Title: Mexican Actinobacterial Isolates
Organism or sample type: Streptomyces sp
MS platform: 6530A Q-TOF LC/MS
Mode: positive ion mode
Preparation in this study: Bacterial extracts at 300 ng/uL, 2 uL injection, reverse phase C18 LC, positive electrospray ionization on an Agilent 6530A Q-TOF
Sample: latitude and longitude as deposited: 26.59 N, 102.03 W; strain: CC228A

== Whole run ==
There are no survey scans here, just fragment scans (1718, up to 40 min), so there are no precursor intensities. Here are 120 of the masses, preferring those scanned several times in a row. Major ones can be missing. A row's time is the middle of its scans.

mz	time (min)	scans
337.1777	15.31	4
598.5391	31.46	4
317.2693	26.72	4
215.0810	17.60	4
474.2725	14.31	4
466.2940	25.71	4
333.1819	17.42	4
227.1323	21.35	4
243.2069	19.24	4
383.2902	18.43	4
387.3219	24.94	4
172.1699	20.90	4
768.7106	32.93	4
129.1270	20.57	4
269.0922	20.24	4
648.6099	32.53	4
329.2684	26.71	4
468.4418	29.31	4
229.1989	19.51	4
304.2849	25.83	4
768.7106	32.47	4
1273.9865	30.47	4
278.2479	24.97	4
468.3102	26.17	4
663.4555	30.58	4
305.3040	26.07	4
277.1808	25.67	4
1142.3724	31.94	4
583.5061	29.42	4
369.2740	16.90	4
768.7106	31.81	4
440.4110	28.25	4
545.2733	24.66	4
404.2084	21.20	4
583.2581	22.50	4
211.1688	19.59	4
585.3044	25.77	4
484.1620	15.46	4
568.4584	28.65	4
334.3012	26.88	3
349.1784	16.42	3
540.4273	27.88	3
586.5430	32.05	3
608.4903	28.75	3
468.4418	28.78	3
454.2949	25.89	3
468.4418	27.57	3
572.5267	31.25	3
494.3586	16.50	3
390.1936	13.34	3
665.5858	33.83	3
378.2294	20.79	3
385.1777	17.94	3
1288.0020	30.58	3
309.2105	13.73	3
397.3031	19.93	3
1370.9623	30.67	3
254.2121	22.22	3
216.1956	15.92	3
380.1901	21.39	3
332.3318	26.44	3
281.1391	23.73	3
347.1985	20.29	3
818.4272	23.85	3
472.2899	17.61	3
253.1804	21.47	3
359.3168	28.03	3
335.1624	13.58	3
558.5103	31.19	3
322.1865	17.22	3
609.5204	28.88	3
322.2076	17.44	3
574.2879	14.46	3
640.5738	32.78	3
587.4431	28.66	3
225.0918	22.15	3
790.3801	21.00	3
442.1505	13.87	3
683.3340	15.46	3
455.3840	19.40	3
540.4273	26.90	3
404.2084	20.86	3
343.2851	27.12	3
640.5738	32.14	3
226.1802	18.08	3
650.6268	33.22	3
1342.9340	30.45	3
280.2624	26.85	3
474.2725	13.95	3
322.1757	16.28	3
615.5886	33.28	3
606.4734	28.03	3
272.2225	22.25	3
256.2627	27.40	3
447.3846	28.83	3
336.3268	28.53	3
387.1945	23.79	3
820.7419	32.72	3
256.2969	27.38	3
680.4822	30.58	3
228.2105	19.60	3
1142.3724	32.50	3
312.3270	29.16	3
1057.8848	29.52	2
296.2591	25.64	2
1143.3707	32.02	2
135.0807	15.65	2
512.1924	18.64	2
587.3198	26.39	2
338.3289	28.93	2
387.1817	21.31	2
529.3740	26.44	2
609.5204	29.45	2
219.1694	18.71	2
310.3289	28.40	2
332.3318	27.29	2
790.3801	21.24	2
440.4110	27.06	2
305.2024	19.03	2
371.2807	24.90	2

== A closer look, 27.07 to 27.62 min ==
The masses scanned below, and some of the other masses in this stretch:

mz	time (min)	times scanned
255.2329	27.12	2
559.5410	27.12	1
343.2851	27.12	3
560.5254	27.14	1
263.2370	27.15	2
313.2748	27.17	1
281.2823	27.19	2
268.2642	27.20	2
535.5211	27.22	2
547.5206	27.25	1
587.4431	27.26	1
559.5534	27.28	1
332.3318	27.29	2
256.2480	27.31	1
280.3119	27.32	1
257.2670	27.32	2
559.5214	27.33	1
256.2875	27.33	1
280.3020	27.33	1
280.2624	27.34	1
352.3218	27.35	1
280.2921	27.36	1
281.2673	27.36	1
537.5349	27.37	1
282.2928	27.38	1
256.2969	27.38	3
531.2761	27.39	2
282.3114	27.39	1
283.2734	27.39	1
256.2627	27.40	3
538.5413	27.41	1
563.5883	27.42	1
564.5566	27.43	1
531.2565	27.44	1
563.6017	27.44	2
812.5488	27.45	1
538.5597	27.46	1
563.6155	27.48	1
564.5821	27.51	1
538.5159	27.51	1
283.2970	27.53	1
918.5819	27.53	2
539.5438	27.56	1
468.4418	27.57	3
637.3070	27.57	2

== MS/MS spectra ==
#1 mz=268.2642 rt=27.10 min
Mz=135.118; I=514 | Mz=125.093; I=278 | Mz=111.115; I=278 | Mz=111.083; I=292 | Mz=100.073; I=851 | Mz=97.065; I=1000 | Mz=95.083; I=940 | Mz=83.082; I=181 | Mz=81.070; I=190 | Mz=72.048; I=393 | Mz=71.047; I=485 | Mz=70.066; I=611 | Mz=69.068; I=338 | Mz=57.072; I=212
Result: Likely formula C17H33NO ([M+H]+, ion C17H34NO+). Much of the strong signal is not assigned to this ion.

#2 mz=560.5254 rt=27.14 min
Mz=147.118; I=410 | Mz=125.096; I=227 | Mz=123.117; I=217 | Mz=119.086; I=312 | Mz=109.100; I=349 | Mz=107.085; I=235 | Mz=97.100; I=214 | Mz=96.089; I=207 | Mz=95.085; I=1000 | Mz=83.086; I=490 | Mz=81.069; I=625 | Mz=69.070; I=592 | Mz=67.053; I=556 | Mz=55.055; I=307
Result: By mass alone: 97.100 C7H13+, 83.086 C6H11+, 69.070 C5H9+, 55.055 C4H7+. Formula candidates: C33H70NO5+ 0.45.

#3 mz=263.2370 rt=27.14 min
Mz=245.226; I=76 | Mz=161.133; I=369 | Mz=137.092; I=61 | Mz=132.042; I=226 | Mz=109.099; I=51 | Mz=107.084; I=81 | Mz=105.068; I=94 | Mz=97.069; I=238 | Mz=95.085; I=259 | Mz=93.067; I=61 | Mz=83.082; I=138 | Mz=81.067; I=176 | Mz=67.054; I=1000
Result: Likely formula C18H30O ([M+H]+, ion C18H31O+).
Fragment ions: 245.226 C18H29+ (loss of H2O) | 161.133 C12H17+ (loss of C6H14O) | 107.084 C8H11+ (loss of C10H20O) | 95.085 C7H11+ (loss of C11H20O) | 67.054 C5H7+ (loss of C13H24O)

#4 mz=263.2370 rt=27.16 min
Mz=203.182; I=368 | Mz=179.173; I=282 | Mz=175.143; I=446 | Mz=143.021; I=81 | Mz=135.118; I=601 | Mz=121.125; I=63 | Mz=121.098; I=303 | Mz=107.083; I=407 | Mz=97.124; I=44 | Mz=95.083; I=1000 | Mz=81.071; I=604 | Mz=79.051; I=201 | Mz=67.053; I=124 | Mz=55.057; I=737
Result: Likely formula C18H30O ([M+H]+, ion C18H31O+). Much of the strong signal is not assigned to this ion.

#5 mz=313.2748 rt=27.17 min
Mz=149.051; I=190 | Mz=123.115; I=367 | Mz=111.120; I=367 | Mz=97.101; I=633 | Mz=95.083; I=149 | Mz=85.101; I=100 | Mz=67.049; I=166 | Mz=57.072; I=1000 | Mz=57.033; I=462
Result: The ion is C19H37O3+.
Fragment ions: 97.101 C7H13+ | 85.101 C6H13+ | 57.072 C4H9+ | 57.033 C3H5O+

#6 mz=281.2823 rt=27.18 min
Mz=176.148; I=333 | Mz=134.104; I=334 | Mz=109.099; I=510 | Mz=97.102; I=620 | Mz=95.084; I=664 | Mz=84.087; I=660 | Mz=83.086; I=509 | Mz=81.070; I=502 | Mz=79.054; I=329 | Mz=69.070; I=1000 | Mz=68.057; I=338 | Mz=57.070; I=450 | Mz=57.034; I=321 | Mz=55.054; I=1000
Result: By mass alone: 97.102 C7H13+, 83.086 C6H11+, 69.070 C5H9+, 57.070 C4H9+, 57.034 C3H5O+, 55.054 C4H7+.

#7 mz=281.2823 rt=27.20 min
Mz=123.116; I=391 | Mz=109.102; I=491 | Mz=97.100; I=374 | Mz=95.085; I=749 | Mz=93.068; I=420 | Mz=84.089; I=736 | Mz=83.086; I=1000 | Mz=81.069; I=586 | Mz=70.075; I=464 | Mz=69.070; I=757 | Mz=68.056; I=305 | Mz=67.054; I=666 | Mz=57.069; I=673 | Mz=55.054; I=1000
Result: By mass alone: 109.102 C8H13+, 97.100 C7H13+, 83.086 C6H11+, 69.070 C5H9+, 57.069 C4H9+, 55.054 C4H7+.

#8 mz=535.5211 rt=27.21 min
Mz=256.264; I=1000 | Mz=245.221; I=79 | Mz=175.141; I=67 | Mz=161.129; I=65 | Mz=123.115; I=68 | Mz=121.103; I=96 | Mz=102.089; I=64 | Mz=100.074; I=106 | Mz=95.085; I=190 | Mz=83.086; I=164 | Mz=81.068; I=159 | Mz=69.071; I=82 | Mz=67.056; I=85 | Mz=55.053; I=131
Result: By mass alone: 121.103 C9H13+, 83.086 C6H11+, 69.071 C5H9+, 67.056 C5H7+, 55.053 C4H7+. Formula candidates: C34H67N2O2+ 0.34.

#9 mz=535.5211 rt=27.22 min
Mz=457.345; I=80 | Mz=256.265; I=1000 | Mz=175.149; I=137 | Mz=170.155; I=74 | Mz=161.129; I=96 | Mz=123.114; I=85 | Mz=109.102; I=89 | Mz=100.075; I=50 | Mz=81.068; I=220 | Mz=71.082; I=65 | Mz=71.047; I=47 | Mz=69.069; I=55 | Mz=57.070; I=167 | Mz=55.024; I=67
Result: Formula candidates: C34H67N2O2+ 0.67. Under C34H67N2O2+: fragments: 256.265 C16H34NO+, 175.149 C13H19+, 170.155 C10H20NO+, 161.129 C7H17N2O2+, 109.102 C8H13+, 100.075 C5H10NO+, 69.069 C5H9+, 57.070 C4H9+.

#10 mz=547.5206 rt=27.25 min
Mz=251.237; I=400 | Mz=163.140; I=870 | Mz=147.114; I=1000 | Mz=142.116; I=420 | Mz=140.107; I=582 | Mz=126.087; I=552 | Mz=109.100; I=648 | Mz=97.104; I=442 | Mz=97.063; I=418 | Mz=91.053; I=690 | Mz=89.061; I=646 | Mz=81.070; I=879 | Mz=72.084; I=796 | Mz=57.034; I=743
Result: By mass alone: 89.061 C4H9O2+, 57.034 C3H5O+. Often a marker: 89.061 (polyethylene glycol unit); isomers are possible.

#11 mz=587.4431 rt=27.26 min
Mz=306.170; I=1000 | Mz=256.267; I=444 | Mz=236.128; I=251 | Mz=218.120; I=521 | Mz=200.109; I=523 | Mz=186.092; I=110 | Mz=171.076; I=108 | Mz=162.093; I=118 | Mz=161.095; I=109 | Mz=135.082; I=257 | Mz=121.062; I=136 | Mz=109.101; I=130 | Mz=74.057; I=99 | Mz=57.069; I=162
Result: By mass alone: 57.069 C4H9+. Formula candidates: C35H59N2O5+ 0.34.

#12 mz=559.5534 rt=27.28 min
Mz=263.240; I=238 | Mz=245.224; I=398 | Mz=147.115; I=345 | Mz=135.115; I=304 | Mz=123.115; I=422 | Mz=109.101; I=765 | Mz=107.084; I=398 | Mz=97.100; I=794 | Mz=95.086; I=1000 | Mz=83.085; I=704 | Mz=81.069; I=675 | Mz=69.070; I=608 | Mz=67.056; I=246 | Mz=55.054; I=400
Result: By mass alone: 97.100 C7H13+, 83.085 C6H11+, 69.070 C5H9+, 67.056 C5H7+, 55.054 C4H7+. Formula candidates: C37H71N2O+ 0.09.

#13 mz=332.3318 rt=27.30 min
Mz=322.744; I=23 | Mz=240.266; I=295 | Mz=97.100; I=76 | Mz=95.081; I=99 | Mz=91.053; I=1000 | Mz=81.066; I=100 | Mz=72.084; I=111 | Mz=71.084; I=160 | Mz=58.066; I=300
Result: Formula candidates: C23H42N+ 0.84. Under C23H42N+: assigned ions: 240.266 C16H34N+, 97.100 C7H13+, 91.053 C7H7+, 71.084 C5H11+, 58.066 C3H8N+.

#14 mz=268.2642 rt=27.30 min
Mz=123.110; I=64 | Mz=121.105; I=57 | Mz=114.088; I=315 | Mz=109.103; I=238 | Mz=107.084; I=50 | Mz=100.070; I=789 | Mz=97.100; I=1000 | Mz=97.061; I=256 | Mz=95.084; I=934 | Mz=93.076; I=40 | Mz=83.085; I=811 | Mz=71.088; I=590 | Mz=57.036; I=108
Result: Ion formula probably C17H34NO+.
Fragment ions: 109.103 C8H13+ (loss of C9H21NO) | 107.084 C8H11+ | 97.100 C7H13+ (loss of C10H21NO) | 95.084 C7H11+ (loss of C10H23NO) | 83.085 C6H11+ (loss of C11H23NO)

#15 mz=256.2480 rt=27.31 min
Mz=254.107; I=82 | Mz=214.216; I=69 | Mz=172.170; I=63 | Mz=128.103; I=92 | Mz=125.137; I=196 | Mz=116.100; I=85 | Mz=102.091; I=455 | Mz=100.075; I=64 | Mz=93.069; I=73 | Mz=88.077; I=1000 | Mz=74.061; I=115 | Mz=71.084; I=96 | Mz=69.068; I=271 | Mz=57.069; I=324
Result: No annotation.

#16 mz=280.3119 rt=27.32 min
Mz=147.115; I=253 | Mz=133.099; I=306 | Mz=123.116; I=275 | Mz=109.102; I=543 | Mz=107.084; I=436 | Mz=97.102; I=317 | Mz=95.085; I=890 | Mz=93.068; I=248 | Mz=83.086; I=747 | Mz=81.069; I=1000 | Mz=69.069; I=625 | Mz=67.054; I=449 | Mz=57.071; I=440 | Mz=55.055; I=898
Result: By mass alone: 69.069 C5H9+, 57.071 C4H9+, 55.055 C4H7+.

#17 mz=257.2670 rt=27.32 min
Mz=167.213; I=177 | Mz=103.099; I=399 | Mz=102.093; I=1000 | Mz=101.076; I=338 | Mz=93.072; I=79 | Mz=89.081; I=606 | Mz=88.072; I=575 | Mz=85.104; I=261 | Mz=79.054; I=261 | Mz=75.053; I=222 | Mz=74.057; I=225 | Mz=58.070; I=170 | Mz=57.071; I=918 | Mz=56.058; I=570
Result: By mass alone: 57.071 C4H9+.

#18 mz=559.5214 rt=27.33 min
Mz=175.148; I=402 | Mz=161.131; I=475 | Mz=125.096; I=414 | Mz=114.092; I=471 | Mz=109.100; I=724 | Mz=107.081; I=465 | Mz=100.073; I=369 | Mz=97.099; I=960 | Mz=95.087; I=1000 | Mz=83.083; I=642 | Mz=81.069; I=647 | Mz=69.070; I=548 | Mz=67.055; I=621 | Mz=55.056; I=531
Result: Tentatively the lipid FA 18:2 amide (C18H33NO, [2M+H]+). Another ion of the same compound would help confirm this.
Fragment ions: 175.148 C13H19+ | 161.131 C12H17+ | 125.096 C8H13O+ | 114.092 C6H12NO+ | 109.100 C8H13+ | 107.081 C3H11N2O2+ | 97.099 C7H13+ | 95.087 C7H11+ | 81.069 C6H9+ | 69.070 C5H9+ | 67.055 C5H7+ | 55.056 C4H7+

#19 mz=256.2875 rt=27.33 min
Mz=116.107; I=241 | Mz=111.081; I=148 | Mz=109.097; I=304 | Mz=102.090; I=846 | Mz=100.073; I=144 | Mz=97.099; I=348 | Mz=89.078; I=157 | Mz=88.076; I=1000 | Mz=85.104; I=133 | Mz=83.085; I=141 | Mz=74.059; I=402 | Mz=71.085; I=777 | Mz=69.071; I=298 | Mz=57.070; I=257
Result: Not annotated.

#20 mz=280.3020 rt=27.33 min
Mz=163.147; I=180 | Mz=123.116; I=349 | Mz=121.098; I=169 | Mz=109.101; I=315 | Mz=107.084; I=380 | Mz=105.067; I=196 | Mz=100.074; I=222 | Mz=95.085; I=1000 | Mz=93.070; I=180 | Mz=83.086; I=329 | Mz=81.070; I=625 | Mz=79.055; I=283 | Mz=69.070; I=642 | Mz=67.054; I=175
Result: The ion is C19H38N+.
Fragment ions: 123.116 C9H15+ (loss of C10H23N) | 109.101 C8H13+ (loss of C11H25N) | 107.084 C8H11+ | 95.085 C7H11+ (loss of C12H27N) | 93.070 C7H9+ | 83.086 C6H11+ (loss of C13H27N) | 81.070 C6H9+ (loss of C13H29N) | 79.055 C6H7+ | 69.070 C5H9+ | 67.054 C5H7+

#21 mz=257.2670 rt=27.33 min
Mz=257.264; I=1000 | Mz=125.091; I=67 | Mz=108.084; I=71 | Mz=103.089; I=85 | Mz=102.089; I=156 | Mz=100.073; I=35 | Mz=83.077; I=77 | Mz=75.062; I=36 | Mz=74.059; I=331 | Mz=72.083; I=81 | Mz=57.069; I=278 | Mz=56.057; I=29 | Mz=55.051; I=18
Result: [M+H]+ of C16H33NO; probably Palmitamide, CCCCCCCCCCCCCCCC(N)=O or a near isomer. Likely class: Fatty Acyls. The selected precursor is its M+1 isotope peak.

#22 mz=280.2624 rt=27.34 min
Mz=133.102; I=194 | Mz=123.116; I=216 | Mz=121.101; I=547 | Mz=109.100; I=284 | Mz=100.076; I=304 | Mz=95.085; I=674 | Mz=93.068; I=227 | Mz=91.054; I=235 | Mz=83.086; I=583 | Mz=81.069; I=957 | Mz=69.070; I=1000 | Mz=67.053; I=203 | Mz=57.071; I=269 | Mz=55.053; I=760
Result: Comes out with scan 18, and the two masses fit one molecule, C18H33NO, as [2M+H]+ there and [M+H]+ here. That would make the ion C18H34NO+.
Fragment ions: 133.102 C10H13+ | 123.116 C9H15+ (loss of C9H19NO) | 121.101 C9H13+ (loss of C9H21NO) | 109.100 C8H13+ (loss of C10H21NO) | 100.076 C5H10NO+ (loss of C13H24) | 95.085 C7H11+ (loss of C11H23NO) | 91.054 C7H7+ | 83.086 C6H11+ (loss of C12H23NO) | 81.069 C6H9+ (loss of C12H25NO) | 69.070 C5H9+ | 67.053 C5H7+ | 57.071 C4H9+ | 55.053 C4H7+

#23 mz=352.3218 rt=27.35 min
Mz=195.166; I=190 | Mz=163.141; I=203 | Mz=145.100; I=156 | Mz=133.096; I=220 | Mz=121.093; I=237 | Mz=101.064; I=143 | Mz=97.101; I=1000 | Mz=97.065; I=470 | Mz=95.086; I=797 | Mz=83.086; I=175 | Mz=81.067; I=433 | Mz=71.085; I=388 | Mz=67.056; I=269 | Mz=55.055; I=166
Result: Ion formula probably C22H42NO2+.
Fragment ions: 145.100 C11H13+ | 97.101 C7H13+ | 97.065 C6H9O+ | 95.086 C7H11+ | 83.086 C6H11+ | 71.085 C5H11+ | 67.056 C5H7+ | 55.055 C4H7+

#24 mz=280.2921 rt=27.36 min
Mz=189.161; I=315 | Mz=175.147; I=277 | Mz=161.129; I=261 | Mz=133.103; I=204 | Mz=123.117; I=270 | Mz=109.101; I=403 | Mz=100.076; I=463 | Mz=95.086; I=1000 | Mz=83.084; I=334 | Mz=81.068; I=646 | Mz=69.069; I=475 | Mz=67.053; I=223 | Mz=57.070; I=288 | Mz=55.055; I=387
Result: By mass alone: 69.069 C5H9+, 57.070 C4H9+, 55.055 C4H7+.

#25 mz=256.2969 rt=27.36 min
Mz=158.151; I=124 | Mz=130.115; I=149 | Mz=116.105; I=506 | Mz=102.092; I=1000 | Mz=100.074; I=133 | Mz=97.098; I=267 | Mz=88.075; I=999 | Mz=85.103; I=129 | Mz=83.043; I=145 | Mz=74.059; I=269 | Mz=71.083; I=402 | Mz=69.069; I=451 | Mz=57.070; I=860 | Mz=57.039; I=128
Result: The ion is C17H38N+.

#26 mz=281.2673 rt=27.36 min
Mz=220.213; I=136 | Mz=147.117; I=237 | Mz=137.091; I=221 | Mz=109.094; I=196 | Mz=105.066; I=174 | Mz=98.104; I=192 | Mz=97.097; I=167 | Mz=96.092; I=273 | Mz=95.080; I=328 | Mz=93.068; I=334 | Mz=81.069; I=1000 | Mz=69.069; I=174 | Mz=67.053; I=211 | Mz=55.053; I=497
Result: The ion is C18H34NO+. Likely class: Fatty Acyls. The selected precursor is its M+1 isotope peak.

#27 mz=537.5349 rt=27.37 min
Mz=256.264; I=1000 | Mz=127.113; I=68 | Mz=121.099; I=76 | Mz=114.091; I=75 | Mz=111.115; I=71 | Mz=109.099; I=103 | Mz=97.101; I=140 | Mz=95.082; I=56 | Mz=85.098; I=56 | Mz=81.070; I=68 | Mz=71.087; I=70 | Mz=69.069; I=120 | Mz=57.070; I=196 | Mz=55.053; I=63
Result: The ion is C34H69N2O2+. Likely class: Fatty Acyls.
Fragment ions: 256.264 C16H34NO+ | 127.113 C8H15O+ | 121.099 C9H13+ | 114.091 C6H12NO+ | 111.115 C8H15+ | 97.101 C7H13+ | 81.070 C6H9+ | 71.087 C5H11+ | 69.069 C5H9+ | 57.070 C4H9+ | 55.053 C4H7+

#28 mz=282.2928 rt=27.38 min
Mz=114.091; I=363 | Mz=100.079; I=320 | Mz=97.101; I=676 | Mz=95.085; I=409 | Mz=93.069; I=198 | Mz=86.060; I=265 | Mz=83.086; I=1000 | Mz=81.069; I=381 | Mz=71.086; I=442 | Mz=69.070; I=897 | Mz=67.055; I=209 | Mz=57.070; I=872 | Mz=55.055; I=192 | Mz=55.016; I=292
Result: By mass alone: 97.101 C7H13+, 83.086 C6H11+, 71.086 C5H11+, 69.070 C5H9+, 57.070 C4H9+, 55.055 C4H7+, 55.016 C3H3O+.

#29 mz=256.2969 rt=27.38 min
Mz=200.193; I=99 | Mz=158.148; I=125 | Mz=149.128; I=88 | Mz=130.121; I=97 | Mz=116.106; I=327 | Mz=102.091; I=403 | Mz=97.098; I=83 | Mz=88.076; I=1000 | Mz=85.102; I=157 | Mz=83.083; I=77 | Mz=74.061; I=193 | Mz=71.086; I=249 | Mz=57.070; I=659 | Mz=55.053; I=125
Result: The ion is C17H38N+.

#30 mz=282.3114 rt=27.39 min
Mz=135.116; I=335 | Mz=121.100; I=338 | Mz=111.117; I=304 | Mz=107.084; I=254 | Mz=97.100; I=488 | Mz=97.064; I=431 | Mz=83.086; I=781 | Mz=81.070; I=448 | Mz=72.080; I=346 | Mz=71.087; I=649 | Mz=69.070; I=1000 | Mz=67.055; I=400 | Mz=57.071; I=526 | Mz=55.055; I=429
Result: By mass alone: 97.100 C7H13+, 72.080 C4H10N+, 71.087 C5H11+, 69.070 C5H9+, 67.055 C5H7+, 57.071 C4H9+, 55.055 C4H7+.

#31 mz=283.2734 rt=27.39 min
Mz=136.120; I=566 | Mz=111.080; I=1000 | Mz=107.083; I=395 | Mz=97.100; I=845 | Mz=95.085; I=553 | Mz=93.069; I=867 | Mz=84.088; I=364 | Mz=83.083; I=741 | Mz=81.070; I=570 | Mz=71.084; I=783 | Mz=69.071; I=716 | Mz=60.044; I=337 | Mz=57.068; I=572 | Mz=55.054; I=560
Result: By mass alone: 97.100 C7H13+, 71.084 C5H11+, 69.071 C5H9+, 60.044 C2H6NO+, 57.068 C4H9+, 55.054 C4H7+. Formula candidates: C17H35N2O+ 0.35.

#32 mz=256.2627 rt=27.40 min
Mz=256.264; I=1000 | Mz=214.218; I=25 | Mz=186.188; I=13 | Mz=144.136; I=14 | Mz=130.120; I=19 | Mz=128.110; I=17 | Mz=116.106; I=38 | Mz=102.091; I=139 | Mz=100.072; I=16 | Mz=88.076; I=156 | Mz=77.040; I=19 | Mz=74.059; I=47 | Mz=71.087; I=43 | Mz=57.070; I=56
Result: The ion is C16H34NO+. Likely class: Fatty Acyls.
Fragment ions: 256.264 precursor | 214.218 C13H28NO+ (loss of C3H6) | 116.106 C6H14NO+ (loss of C10H20) | 102.091 C5H12NO+ (loss of C11H22) | 88.076 C4H10NO+ (loss of C12H24) | 74.059 C3H8NO+ (loss of C13H26) | 71.087 C5H11+ (loss of C11H23NO) | 57.070 C4H9+ (loss of C12H25NO)

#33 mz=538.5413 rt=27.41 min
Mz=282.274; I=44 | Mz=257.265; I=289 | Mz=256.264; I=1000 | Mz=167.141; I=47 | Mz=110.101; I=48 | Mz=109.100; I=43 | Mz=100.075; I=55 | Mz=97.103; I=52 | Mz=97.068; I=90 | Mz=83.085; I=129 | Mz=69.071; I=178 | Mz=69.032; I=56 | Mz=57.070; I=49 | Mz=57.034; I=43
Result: Ion formula probably C34H69N2O2+. The selected precursor is its M+1 isotope peak.

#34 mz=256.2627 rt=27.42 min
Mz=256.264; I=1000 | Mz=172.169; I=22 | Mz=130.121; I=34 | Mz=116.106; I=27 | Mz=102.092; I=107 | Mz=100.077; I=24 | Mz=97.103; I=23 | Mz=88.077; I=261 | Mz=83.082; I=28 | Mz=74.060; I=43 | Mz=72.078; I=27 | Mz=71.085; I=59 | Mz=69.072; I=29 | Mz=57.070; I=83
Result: [M+H]+ of C16H33NO; a weak lead is Palmitamide, CCCCCCCCCCCCCCCC(N)=O or something close to it.
Fragment ions: 256.264 precursor | 172.169 C10H22NO+ (loss of C6H12) | 130.121 C7H16NO+ (loss of C9H18) | 116.106 C6H14NO+ (loss of C10H20) | 102.092 C5H12NO+ (loss of C11H22) | 100.077 C5H10NO+ (loss of C11H24) | 97.103 C7H13+ (loss of C9H21NO) | 88.077 C4H10NO+ (loss of C12H24) | 74.060 C3H8NO+ (loss of C13H26) | 71.085 C5H11+ (loss of C11H23NO) | 57.070 C4H9+ (loss of C12H25NO)
Chance of each structure for C16H33NO [M+H]+: Palmitamide, CCCCCCCCCCCCCCCC(N)=O, p=0.24 | none of these, p=0.76

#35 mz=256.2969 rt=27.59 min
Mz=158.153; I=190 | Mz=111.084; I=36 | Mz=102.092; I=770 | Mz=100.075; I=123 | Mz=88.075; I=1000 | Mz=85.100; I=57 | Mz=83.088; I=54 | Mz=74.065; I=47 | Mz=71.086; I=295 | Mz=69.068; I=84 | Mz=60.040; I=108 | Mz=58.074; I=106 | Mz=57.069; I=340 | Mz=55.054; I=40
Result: The ion is C17H38N+.

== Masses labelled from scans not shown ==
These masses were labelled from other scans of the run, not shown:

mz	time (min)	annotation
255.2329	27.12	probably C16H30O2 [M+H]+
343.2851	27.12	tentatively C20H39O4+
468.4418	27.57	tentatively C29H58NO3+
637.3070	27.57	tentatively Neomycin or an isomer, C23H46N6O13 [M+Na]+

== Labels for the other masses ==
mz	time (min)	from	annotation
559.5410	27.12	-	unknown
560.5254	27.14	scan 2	unknown
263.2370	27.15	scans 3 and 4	probably C18H30O [M+H]+
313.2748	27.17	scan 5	C19H37O3+
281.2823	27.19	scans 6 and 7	unknown
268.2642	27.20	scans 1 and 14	probably C17H33NO [M+H]+ (the spectrum may be mixed)
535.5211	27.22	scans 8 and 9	unknown
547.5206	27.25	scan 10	unknown
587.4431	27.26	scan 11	unknown
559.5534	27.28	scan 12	unknown
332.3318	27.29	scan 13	unknown
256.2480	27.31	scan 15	unknown
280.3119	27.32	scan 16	unknown
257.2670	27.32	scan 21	perhaps an isotope peak of C16H34NO+
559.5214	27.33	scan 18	tentatively FA 18:2 amide, C18H33NO [2M+H]+
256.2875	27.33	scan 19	unknown
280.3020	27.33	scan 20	C19H38N+
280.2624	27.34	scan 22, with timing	probably [M+H]+ of the molecule that gives 559.5214 (tentatively FA 18:2 amide)
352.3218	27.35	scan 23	tentatively C22H42NO2+
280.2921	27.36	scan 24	unknown
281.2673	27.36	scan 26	perhaps an isotope peak of C18H34NO+
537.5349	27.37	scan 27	C34H69N2O2+
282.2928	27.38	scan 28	unknown
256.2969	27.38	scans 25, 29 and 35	probably C17H38N+
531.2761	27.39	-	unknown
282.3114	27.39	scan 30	unknown
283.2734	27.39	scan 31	unknown
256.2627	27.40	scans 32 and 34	tentatively Palmitamide or an isomer, C16H33NO [M+H]+, usually a lab contaminant
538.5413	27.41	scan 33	perhaps an isotope peak of C34H69N2O2+
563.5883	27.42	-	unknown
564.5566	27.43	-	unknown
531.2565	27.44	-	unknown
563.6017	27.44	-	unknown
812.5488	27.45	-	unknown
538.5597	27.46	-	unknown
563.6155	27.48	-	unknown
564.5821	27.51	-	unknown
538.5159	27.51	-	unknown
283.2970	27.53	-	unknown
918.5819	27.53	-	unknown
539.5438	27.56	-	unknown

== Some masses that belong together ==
- At 27.33 min, 2 masses probably come from one molecule, tentatively FA 18:2 amide (C18H33NO): 559.5214 [2M+H]+ and 280.2624 [M+H]+.